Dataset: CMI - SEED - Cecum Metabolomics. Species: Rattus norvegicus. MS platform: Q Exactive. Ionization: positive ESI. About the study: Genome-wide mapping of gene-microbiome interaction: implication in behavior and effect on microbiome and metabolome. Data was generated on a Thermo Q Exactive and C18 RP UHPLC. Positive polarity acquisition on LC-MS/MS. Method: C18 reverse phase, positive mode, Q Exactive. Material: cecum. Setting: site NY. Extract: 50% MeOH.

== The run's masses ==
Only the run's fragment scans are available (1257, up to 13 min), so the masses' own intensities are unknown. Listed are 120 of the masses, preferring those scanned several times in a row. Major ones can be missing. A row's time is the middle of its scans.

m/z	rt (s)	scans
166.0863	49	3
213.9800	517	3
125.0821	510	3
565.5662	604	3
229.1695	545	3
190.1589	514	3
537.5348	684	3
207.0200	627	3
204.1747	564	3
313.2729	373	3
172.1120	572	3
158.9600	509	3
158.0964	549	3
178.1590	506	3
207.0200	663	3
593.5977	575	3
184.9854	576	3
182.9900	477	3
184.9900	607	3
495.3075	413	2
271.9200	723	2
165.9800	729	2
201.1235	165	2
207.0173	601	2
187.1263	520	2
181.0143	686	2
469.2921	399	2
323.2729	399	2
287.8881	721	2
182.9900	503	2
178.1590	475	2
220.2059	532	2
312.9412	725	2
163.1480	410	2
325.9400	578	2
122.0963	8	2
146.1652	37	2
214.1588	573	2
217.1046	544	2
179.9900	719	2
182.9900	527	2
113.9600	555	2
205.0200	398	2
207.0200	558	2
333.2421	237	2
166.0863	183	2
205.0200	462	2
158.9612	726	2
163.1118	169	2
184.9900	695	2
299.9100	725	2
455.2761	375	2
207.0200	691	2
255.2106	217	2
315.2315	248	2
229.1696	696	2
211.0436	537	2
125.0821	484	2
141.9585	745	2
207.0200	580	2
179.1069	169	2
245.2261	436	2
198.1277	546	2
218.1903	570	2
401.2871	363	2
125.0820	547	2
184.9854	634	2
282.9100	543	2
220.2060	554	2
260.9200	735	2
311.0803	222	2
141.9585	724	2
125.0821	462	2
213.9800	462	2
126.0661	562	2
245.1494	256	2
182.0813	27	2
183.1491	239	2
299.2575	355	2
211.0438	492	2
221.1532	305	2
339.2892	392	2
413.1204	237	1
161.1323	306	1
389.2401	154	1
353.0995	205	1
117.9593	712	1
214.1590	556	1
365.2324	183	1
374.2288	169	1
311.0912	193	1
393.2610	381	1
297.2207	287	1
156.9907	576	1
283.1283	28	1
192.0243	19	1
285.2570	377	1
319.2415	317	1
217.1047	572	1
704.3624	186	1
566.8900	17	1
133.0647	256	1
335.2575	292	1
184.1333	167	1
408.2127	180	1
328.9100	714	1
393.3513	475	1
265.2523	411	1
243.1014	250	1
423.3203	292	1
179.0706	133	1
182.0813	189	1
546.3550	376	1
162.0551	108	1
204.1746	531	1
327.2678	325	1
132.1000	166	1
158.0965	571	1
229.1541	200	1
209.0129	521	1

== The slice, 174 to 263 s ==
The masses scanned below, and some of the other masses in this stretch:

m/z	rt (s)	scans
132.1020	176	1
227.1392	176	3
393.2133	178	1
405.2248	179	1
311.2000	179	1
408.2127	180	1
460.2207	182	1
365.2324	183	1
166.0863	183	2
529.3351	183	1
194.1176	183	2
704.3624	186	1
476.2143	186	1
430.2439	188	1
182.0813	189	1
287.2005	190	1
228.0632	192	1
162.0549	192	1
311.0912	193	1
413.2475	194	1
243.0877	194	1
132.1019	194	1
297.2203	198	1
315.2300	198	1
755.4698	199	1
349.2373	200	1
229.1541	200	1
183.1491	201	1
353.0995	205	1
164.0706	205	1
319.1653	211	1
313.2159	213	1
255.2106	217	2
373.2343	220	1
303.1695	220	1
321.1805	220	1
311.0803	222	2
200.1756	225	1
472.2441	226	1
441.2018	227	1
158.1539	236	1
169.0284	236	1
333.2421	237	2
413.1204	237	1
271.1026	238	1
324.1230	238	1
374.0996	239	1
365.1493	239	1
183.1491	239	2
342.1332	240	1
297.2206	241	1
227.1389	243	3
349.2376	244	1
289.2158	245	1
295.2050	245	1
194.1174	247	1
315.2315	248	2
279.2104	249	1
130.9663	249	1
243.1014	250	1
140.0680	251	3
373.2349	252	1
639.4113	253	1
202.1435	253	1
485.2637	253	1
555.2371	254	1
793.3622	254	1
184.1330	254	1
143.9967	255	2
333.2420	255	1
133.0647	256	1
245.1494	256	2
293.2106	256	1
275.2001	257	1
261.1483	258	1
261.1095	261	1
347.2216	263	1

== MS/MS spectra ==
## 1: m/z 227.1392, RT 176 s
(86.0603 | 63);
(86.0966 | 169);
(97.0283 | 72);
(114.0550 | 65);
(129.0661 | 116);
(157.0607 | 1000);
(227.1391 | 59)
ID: Tentatively pentobarbital, CCCC(C)C1(CC)C(=O)NC(=O)NC1=O (C11H18N2O3, [M+H]+). Confidence 0.60.
Candidates for C11H18N2O3 [M+H]+, with the chance of each:
  60% pentobarbital, CCCC(C)C1(CC)C(=O)NC(=O)NC1=O
  14% Amobarbital, CCC1(CCC(C)C)C(=O)N=C(O)NC1=O
  8% 5-ethyl-5-pentan-3-yl-1,3-diazinane-2,4,6-trione, CCC(CC)C1(CC)C(=O)NC(=O)NC1=O
  18% other
Annotated peaks:
  227.1391 = C11H19N2O3+ precursor
  157.0607 = C6H9N2O3+ (C5H10 lost)
  129.0661 = C5H9N2O2+ (C6H10O lost)
  114.0550 = C5H8NO2+
  97.0283 = C5H5O2+
  86.0966 = C5H12N+
  86.0603 = C4H8NO+

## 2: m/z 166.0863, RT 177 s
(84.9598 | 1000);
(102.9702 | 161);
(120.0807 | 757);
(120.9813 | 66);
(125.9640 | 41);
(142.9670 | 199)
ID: The ion is C9H12NO2+. Much of the strong signal is not assigned to this ion.

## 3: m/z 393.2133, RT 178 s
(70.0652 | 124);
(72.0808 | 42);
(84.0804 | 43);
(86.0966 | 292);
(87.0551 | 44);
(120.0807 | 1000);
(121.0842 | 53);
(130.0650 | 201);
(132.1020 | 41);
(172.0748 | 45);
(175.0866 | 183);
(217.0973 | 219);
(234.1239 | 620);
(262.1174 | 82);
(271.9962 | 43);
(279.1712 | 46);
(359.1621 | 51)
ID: Tentatively Asn-Phe-Leu, CC(C)CC(NC(=O)C(Cc1ccccc1)NC(=O)C(N)CC(N)=O)C(=O)O or a related isomer (C19H28N4O5, [M+H]+). Confidence 0.53. Likely class: Polypeptides.
Candidates for C19H28N4O5 [M+H]+, with the chance of each:
  32% Asn-Phe-Leu, CC(C)CC(NC(=O)C(Cc1ccccc1)NC(=O)C(N)CC(N)=O)C(=O)O
  9% Asn-Phe-Ile, CCC(C)C(NC(=O)C(Cc1ccccc1)NC(=O)C(N)CC(N)=O)C(=O)O
  59% other
Annotated peaks:
  279.1712 = C15H23N2O3+
  234.1239 = C12H16N3O2+
  217.0973 = C12H13N2O2+
  175.0866 = C10H11N2O+
  172.0748 = C11H10NO+
  132.1020 = C6H14NO2+
  130.0650 = C9H8N+
  120.0807 = C8H10N+
  87.0551 = C3H7N2O+
  86.0966 = C5H12N+
  84.0804 = C5H10N+
  72.0808 = C4H10N+
  70.0652 = C4H8N+

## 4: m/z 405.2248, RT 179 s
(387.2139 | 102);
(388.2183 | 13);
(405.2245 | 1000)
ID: Ion C21H34NaO6+, likely [M+Na]+ of C21H34O6; structure open. Confidence 0.98.
Candidates for C21H34O6 [M+Na]+, with the chance of each:
  16% Sarcostin, CC(O)C1(O)CCC2(O)C3(O)CC=C4CC(O)CCC4(C)C3CC(O)C12C
  3% CC(O)C1(O)CCC2(O)C3CC=C4CC(O)CCC4(C)C3C(O)C2(O)C1C
  81% other
Annotated peaks:
  405.2245 = C21H34NaO6+ precursor
  387.2139 = C21H32NaO5+ (H2O lost)

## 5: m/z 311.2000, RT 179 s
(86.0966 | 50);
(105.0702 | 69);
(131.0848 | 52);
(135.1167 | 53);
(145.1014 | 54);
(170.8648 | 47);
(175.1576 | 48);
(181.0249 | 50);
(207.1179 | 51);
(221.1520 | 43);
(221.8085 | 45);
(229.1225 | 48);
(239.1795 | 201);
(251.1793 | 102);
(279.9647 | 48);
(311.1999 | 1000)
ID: Losses from the precursor: C2H4O2 to 251.1793. Low-mass fragments fit 145.1014 C11H13+, 135.1167 C10H15+, 105.0702 C8H9+, 86.0966 C5H12N+. Commonly read as 86.0966 (leucine or isoleucine immonium), though other structures fit. No formula scored well. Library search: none.

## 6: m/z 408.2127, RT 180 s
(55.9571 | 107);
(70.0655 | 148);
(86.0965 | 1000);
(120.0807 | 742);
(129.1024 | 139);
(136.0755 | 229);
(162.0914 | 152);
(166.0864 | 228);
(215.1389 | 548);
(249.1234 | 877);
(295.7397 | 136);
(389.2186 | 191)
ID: Ion C20H30N3O6+, likely [M+H]+ of C20H29N3O6; structure open. Confidence 0.85.
Candidates for C20H29N3O6 [M+H]+, with the chance of each:
  6% Glu-Ile-Phe, CCC(C)C(NC(=O)C(N)CCC(=O)O)C(=O)NC(Cc1ccccc1)C(=O)O
  4% Leu-Glu-Phe, CC(C)CC(N)C(=O)NC(CCC(=O)O)C(=O)NC(Cc1ccccc1)C(=O)O
  3% COC(=O)CC(NC(=O)C(N)CC(C)C)C(=O)NC(Cc1ccccc1)C(=O)O (in silico)
  87% other
Annotated peaks:
  249.1234 = C13H17N2O3+
  215.1389 = C10H19N2O3+
  166.0864 = C9H12NO2+
  162.0914 = C10H12NO+
  136.0755 = C8H10NO+
  129.1024 = C6H13N2O+
  120.0807 = C8H10N+
  86.0965 = C5H12N+
  70.0655 = C4H8N+

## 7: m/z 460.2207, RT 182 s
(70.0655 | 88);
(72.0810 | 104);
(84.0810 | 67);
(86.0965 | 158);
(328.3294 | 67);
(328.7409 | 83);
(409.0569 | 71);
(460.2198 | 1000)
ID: Tentatively Dicoumaroyl Spermidine, O=C(C=Cc1ccc(O)cc1)NCCCCNCCCNC(=O)C=Cc1ccc(O)cc1 or a related isomer (C25H31N3O4, [M+Na]+). Another ion of the same compound would help confirm this. Confidence 0.59.
Annotated peaks:
  460.2198 = C25H31N3NaO4+ precursor
  86.0965 = C5H12N+
  84.0810 = C5H10N+
  72.0810 = C4H10N+
  70.0655 = C4H8N+

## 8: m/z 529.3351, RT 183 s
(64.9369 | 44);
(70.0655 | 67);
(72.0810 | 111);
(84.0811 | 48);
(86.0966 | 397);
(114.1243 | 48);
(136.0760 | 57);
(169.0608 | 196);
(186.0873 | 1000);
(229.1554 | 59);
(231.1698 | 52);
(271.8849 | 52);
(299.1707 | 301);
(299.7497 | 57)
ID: Tentative composition C24H45N6O7+. Confidence 0.53.
Annotated peaks:
  299.1707 = C13H23N4O4+
  231.1698 = C11H23N2O3+
  229.1554 = C11H21N2O3+
  186.0873 = C7H12N3O3+
  169.0608 = C7H9N2O3+
  136.0760 = C8H10NO+
  86.0966 = C5H12N+
  84.0811 = C5H10N+
  72.0810 = C4H10N+
  70.0655 = C4H8N+

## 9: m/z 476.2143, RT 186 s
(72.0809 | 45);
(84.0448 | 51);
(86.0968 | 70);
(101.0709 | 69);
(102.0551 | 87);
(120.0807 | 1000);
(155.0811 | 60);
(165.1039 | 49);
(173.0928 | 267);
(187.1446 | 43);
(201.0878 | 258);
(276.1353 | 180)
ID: Low-mass fragments fit 155.0811 C7H11N2O2+, 120.0807 C8H10N+, 102.0551 C4H8NO2+, 101.0709 C4H9N2O+, 86.0968 C5H12N+, 84.0448 C4H6NO+. Commonly read as 120.0807 (phenylalanine immonium), though other structures fit. No formula scored well. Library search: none.

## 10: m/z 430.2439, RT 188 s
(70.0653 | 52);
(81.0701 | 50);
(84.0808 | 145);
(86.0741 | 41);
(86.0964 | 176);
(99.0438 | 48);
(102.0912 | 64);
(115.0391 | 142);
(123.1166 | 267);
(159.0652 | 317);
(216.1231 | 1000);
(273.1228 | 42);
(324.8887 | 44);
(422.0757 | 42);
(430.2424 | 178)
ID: Tentative composition C21H36NO8+. Confidence 0.58.
Candidates for C21H35NO8 [M+H]+, with the chance of each:
  14% CC1(C)CC(OC(=O)CCCC(=O)O)CC(C)(C)N1CCOC(=O)CCCC(=O)O (in silico)
  86% other
Annotated peaks:
  430.2424 = C21H36NO8+ precursor
  216.1231 = C10H18NO4+
  159.0652 = C7H11O4+
  123.1166 = C9H15+
  115.0391 = C5H7O3+
  102.0912 = C5H12NO+
  99.0438 = C5H7O2+
  86.0964 = C5H12N+
  84.0808 = C5H10N+
  81.0701 = C6H9+
  70.0653 = C4H8N+

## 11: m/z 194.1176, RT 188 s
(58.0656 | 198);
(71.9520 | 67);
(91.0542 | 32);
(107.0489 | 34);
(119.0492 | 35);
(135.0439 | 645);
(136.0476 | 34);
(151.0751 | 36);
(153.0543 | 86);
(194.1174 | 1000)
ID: Tentatively (4-carboxyphenyl)methyl-trimethylazanium, C[N+](C)(C)Cc1ccc(C(=O)O)cc1 (C11H16NO2, [M]+). Confidence 0.55.
Candidates for C11H16NO2 [M]+, with the chance of each:
  55% (4-carboxyphenyl)methyl-trimethylazanium, C[N+](C)(C)Cc1ccc(C(=O)O)cc1
  6% (3-carboxyphenyl)methyl-trimethylazanium, C[N+](C)(C)Cc1cccc(C(=O)O)c1
  39% other
Annotated peaks:
  194.1174 = C11H16NO2+ precursor
  151.0751 = C9H11O2+ (C2H5N lost)
  135.0439 = C8H7O2+ (C3H9N lost)
  119.0492 = C8H7O+ (C3H9NO lost)
  107.0489 = C7H7O+ (C4H9NO lost)
  91.0542 = C7H7+
  58.0656 = C3H8N+

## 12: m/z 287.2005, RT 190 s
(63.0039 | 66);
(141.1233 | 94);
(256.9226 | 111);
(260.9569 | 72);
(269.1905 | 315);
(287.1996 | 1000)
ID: Ion C19H27O2+, likely [M+H]+ of C19H26O2; structure open.

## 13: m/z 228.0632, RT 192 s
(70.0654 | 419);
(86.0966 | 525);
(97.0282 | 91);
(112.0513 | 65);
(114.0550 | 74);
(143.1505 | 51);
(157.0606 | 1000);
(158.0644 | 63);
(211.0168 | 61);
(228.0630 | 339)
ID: The ion is C11H11NNaO3+. Another ion of the same compound would help confirm this. Much of the strong signal is not assigned to this ion.

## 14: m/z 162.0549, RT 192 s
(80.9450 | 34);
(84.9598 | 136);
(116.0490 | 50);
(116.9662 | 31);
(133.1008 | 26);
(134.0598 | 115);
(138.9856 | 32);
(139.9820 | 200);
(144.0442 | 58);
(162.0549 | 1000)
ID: Ion C9H8NO2+, likely [M+H]+ of C9H7NO2; structure open.

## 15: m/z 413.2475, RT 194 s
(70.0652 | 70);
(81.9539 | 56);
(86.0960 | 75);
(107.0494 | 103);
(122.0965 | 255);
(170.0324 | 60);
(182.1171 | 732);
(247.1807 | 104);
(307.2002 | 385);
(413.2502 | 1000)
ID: Low-mass fragments fit 122.0965 C8H12N+, 107.0494 C7H7O+, 86.0960 C5H12N+, 70.0652 C4H8N+. No formula scored well. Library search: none.

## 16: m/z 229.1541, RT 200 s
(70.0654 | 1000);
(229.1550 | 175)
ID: Tentative composition C11H21N2O3+. Confidence 0.66. Likely class: Carboxylic acids and derivatives.
Candidates for C11H20N2O3 [M+H]+, with the chance of each:
  24% Pro-ile, CCC(C)C(NC(=O)C1CCCN1)C(=O)O
  76% other
Annotated peaks:
  229.1550 = C11H21N2O3+ precursor
  70.0654 = C4H8N+

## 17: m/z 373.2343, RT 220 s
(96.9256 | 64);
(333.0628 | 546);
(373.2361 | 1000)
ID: Tentative composition C21H34NaO4+. A better scan would help confirm this.

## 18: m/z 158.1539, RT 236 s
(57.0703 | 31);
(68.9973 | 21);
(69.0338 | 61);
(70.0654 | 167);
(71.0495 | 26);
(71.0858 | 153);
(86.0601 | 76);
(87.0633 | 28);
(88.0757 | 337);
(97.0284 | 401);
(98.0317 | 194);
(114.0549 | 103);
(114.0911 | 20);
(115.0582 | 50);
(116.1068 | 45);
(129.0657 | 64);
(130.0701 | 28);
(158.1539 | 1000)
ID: Ion C9H20NO+, likely [M+H]+ of C9H19NO; structure open. Confidence 0.87.
Annotated peaks:
  158.1539 = C9H20NO+ precursor
  116.1068 = C6H14NO+ (C3H6 lost)
  114.0911 = C6H12NO+ (C3H8 lost)
  88.0757 = C4H10NO+ (C5H10 lost)
  86.0601 = C4H8NO+ (C5H12 lost)
  71.0858 = C5H11+ (C4H9NO lost)
  71.0495 = C4H7O+ (C5H13N lost)
  70.0654 = C4H8N+ (C5H12O lost)
  69.0338 = C4H5O+
  57.0703 = C4H9+

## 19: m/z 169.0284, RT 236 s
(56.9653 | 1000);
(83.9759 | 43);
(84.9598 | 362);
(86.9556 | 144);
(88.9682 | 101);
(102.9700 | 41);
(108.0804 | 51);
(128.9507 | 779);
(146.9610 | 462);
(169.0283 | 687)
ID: Reads as inorganic or metal-containing ion. Confidence 0.80.

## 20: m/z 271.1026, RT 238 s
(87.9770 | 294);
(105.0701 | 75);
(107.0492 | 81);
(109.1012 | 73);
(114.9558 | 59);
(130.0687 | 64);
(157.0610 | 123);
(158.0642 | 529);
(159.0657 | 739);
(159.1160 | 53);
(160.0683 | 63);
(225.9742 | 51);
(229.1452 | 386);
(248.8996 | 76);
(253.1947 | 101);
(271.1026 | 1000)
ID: Low-mass fragments fit 157.0610 C6H9N2O3+. No formula scored well. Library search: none.

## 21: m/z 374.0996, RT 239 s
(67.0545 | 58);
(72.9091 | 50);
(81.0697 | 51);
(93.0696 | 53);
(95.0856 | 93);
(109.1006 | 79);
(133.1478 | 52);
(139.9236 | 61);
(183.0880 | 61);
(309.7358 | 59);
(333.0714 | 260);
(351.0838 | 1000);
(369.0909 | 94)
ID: Low-mass fragments fit 109.1006 C8H13+, 95.0856 C7H11+, 93.0696 C7H9+, 81.0697 C6H9+, 67.0545 C5H7+. No formula scored well. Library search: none.

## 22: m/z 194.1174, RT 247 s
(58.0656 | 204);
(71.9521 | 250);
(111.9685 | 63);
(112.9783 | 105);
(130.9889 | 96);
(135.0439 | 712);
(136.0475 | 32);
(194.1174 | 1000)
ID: Ion C11H16NO2+, likely [M]+ of C11H16NO2; structure open. Confidence 0.81.
Candidates for C11H16NO2 [M]+, with the chance of each:
  48% (4-carboxyphenyl)methyl-trimethylazanium, C[N+](C)(C)Cc1ccc(C(=O)O)cc1
  3% (3-carboxyphenyl)methyl-trimethylazanium, C[N+](C)(C)Cc1cccc(C(=O)O)c1
  49% other
Annotated peaks:
  194.1174 = C11H16NO2+ precursor
  135.0439 = C8H7O2+ (C3H9N lost)
  58.0656 = C3H8N+

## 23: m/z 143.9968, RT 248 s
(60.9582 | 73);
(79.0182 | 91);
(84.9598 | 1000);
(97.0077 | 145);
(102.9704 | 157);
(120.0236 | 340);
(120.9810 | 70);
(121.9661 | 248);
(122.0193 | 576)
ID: Reads as inorganic or metal-containing ion. A better scan would help confirm this. Confidence 0.78.

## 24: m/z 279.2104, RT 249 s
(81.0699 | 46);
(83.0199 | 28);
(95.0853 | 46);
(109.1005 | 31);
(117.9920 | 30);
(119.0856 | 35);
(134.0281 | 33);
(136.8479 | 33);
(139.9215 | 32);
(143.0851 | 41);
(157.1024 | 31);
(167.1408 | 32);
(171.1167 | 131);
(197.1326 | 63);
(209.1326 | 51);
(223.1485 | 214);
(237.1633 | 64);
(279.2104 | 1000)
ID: Tentative composition C21H27+. Confidence 0.76.
Annotated peaks:
  279.2104 = C21H27+ precursor
  237.1633 = C18H21+ (C3H6 lost)
  223.1485 = C17H19+ (C4H8 lost)
  209.1326 = C16H17+ (C5H10 lost)
  197.1326 = C15H17+ (C6H10 lost)
  171.1167 = C13H15+
  143.0851 = C11H11+
  119.0856 = C9H11+
  109.1005 = C8H13+
  95.0853 = C7H11+
  81.0699 = C6H9+

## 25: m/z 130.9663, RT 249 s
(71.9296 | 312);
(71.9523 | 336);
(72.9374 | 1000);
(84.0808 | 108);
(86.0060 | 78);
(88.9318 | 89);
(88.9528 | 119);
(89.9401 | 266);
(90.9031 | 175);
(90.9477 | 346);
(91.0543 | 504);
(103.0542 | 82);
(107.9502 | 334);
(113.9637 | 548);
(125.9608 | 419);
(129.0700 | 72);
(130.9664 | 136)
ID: Reads as inorganic or metal-containing ion. Confidence 0.80.

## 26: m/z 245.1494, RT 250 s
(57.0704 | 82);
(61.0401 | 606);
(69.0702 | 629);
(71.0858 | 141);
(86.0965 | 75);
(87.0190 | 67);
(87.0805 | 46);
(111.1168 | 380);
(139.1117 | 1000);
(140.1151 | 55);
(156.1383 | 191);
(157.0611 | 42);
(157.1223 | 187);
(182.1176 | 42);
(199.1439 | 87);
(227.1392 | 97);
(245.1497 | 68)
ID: Tentatively 2-(carbamoylcarbamoyl)-2-ethyl-3-methylhexanoic acid, CCCC(C)C(CC)(C(=O)O)C(=O)NC(N)=O (C11H20N2O4, [M+H]+). Confidence 0.67. Likely class: Carboxylic acids and derivatives.
Candidates for C11H20N2O4 [M+H]+, with the chance of each:
  67% 2-(carbamoylcarbamoyl)-2-ethyl-3-methylhexanoic acid, CCCC(C)C(CC)(C(=O)O)C(=O)NC(N)=O
  33% other
Annotated peaks:
  245.1497 = C11H21N2O4+ precursor
  227.1392 = C11H19N2O3+ (H2O lost)
  199.1439 = C10H19N2O2+ (CH2O2 lost)
  182.1176 = C10H16NO2+ (CH5NO2 lost)
  157.1223 = C9H17O2+ (C2H4N2O2 lost)
  157.0611 = C6H9N2O3+ (C5H12O lost)
  156.1383 = C9H18NO+ (C2H3NO3 lost)
  139.1117 = C9H15O+
  111.1168 = C8H15+
  87.0805 = C5H11O+
  87.0190 = C2H3N2O2+
  86.0965 = C5H12N+
  71.0858 = C5H11+
  69.0702 = C5H9+
  57.0704 = C4H9+

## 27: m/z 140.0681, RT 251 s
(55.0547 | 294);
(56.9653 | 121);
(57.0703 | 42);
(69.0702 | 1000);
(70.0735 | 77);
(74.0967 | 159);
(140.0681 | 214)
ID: Tentatively Amyl nitrite, CC(C)CCON=O or a related isomer (C5H11NO2, [M+Na]+). Confidence 0.62.
Annotated peaks:
  140.0681 = C5H11NNaO2+ precursor
  69.0702 = C5H9+ (H2NNaO2 lost)
  57.0703 = C4H9+ (CH2NNaO2 lost)
  55.0547 = C4H7+ (CH4NNaO2 lost)

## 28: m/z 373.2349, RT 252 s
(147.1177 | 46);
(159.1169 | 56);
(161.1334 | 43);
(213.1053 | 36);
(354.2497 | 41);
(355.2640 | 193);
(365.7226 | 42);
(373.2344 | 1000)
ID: Tentative composition C21H34NaO4+. A better scan would help confirm this.

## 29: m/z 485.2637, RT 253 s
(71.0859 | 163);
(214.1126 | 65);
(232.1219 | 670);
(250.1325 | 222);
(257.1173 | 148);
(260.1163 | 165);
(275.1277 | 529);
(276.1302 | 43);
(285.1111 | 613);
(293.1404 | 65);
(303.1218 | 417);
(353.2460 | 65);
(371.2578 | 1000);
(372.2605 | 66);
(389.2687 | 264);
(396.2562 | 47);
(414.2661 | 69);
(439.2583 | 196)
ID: Losses from the precursor: CH2O2 to 439.2583. Low-mass fragments fit 71.0859 C5H11+. No formula scored well. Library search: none.

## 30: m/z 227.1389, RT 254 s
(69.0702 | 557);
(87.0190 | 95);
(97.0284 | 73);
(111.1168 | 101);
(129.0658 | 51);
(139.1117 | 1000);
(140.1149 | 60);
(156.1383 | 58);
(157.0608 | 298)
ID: Tentatively pentobarbital, CCCC(C)C1(CC)C(=O)NC(=O)NC1=O (C11H18N2O3, [M+H]+). Confidence 0.66. Likely class: Diazines.
Candidates for C11H18N2O3 [M+H]+, with the chance of each:
  66% pentobarbital, CCCC(C)C1(CC)C(=O)NC(=O)NC1=O
  20% Amobarbital, CCC1(CCC(C)C)C(=O)N=C(O)NC1=O
  14% other
Annotated peaks:
  157.0608 = C6H9N2O3+ (C5H10 lost)
  156.1383 = C9H18NO+ (C2HNO2 lost)
  139.1117 = C9H15O+ (C2H4N2O2 lost)
  129.0658 = C5H9N2O2+ (C6H10O lost)
  111.1168 = C8H15+
  97.0284 = C5H5O2+
  87.0190 = C2H3N2O2+
  69.0702 = C5H9+

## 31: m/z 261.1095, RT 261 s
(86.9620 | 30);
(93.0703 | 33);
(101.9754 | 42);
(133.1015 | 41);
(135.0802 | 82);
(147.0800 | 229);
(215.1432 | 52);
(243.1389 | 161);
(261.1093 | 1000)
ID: Ion C13H18NaO4+, likely [M+Na]+ of C13H18O4; structure open. A better scan would help confirm this. Confidence 0.71.
Annotated peaks:
  261.1093 = C13H18NaO4+ precursor
  147.0800 = C10H11O+
  135.0802 = C9H11O+
  133.1015 = C10H13+
  93.0703 = C7H9+

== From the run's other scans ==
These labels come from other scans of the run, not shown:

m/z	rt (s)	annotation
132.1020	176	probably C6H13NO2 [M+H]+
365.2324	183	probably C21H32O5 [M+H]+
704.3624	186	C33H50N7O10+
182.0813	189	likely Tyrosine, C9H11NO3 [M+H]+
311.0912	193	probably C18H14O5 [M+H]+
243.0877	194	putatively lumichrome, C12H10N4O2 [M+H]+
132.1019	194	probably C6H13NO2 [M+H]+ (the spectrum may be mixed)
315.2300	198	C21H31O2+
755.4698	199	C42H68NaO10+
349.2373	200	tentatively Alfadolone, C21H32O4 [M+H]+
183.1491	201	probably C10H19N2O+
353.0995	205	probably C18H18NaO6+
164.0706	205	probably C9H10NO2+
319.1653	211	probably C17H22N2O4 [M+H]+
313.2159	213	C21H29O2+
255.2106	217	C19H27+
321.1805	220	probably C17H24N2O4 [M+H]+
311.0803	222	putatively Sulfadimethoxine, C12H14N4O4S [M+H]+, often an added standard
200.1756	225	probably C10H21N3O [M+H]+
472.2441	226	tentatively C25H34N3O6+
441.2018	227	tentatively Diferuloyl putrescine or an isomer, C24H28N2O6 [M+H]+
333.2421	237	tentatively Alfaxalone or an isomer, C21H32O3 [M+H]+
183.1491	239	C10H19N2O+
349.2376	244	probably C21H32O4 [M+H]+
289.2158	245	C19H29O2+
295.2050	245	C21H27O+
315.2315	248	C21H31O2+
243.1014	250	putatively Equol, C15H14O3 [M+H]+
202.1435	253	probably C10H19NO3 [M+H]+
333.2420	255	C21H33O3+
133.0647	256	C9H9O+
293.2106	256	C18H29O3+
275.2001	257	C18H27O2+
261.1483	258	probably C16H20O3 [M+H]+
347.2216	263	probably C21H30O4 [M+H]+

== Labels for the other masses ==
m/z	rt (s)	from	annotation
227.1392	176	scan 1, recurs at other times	tentatively pentobarbital, C11H18N2O3 [M+H]+ (perhaps background, or a peak's tail)
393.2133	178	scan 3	tentatively Asn-Phe-Leu or an isomer, C19H28N4O5 [M+H]+
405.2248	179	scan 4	probably C21H34O6 [M+Na]+
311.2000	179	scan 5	unknown
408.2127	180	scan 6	probably C20H29N3O6 [M+H]+
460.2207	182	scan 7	tentatively Dicoumaroyl Spermidine or an isomer, C25H31N3O4 [M+Na]+
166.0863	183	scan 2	probably C9H12NO2+ (the spectrum may be mixed)
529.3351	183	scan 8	tentatively C24H45N6O7+
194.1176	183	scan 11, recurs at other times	tentatively (4-carboxyphenyl)methyl-trimethylazanium, C11H16NO2 [M]+, usually a lab contaminant (perhaps background, or a peak's tail)
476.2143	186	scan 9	unknown
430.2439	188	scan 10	tentatively C21H36NO8+
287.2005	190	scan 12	probably C19H26O2 [M+H]+
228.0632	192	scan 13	probably C11H11NNaO3+ (the spectrum may be mixed)
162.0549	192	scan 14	probably C9H7NO2 [M+H]+
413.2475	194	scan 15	unknown
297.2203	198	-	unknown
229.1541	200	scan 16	tentatively C11H21N2O3+
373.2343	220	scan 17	tentatively C21H34NaO4+
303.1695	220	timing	probably [M+H-H2O]+ of the molecule that gives 321.1805 (C17H24N2O4)
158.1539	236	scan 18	probably C9H19NO [M+H]+
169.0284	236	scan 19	probably an inorganic or metal-containing ion
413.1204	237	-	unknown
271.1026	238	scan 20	unknown
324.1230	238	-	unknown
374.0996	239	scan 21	unknown
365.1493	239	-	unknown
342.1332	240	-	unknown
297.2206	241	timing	probably [M+H-2H2O]+ of the molecule that gives 333.2421 (tentatively Alfaxalone or an isomer)
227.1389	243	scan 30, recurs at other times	tentatively pentobarbital, C11H18N2O3 [M+H]+ (perhaps background, or a peak's tail)
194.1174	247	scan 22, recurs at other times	probably C11H16NO2 [M]+ (perhaps background, or a peak's tail)
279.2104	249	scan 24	tentatively C21H27+
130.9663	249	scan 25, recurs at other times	probably an inorganic or metal-containing ion (perhaps background, or a peak's tail)
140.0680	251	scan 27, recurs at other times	tentatively Amyl nitrite or an isomer, C5H11NO2 [M+Na]+ (perhaps background, or a peak's tail)
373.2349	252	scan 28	tentatively C21H34NaO4+
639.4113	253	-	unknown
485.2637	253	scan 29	unknown
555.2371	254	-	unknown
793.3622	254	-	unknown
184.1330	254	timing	probably [M+H-H2O]+ of the molecule that gives 202.1435 (C10H19NO3)
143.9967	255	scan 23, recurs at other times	probably an inorganic or metal-containing ion (perhaps background, or a peak's tail)
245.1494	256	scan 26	tentatively 2-(carbamoylcarbamoyl)-2-ethyl-3-methylhexanoic acid, C11H20N2O4 [M+H]+
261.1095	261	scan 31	probably C13H18O4 [M+Na]+

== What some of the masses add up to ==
- At 220 s, 2 masses probably come from one molecule, C17H24N2O4: 321.1805 [M+H]+ and 303.1695 [M+H-H2O]+.
- At 237 s, 2 masses probably come from one molecule, tentatively Alfaxalone or an isomer (C21H32O3): 333.2421 [M+H]+ and 297.2206 [M+H-2H2O]+.
- At 253 s, 2 masses probably come from one molecule, C10H19NO3: 202.1435 [M+H]+ and 184.1330 [M+H-H2O]+.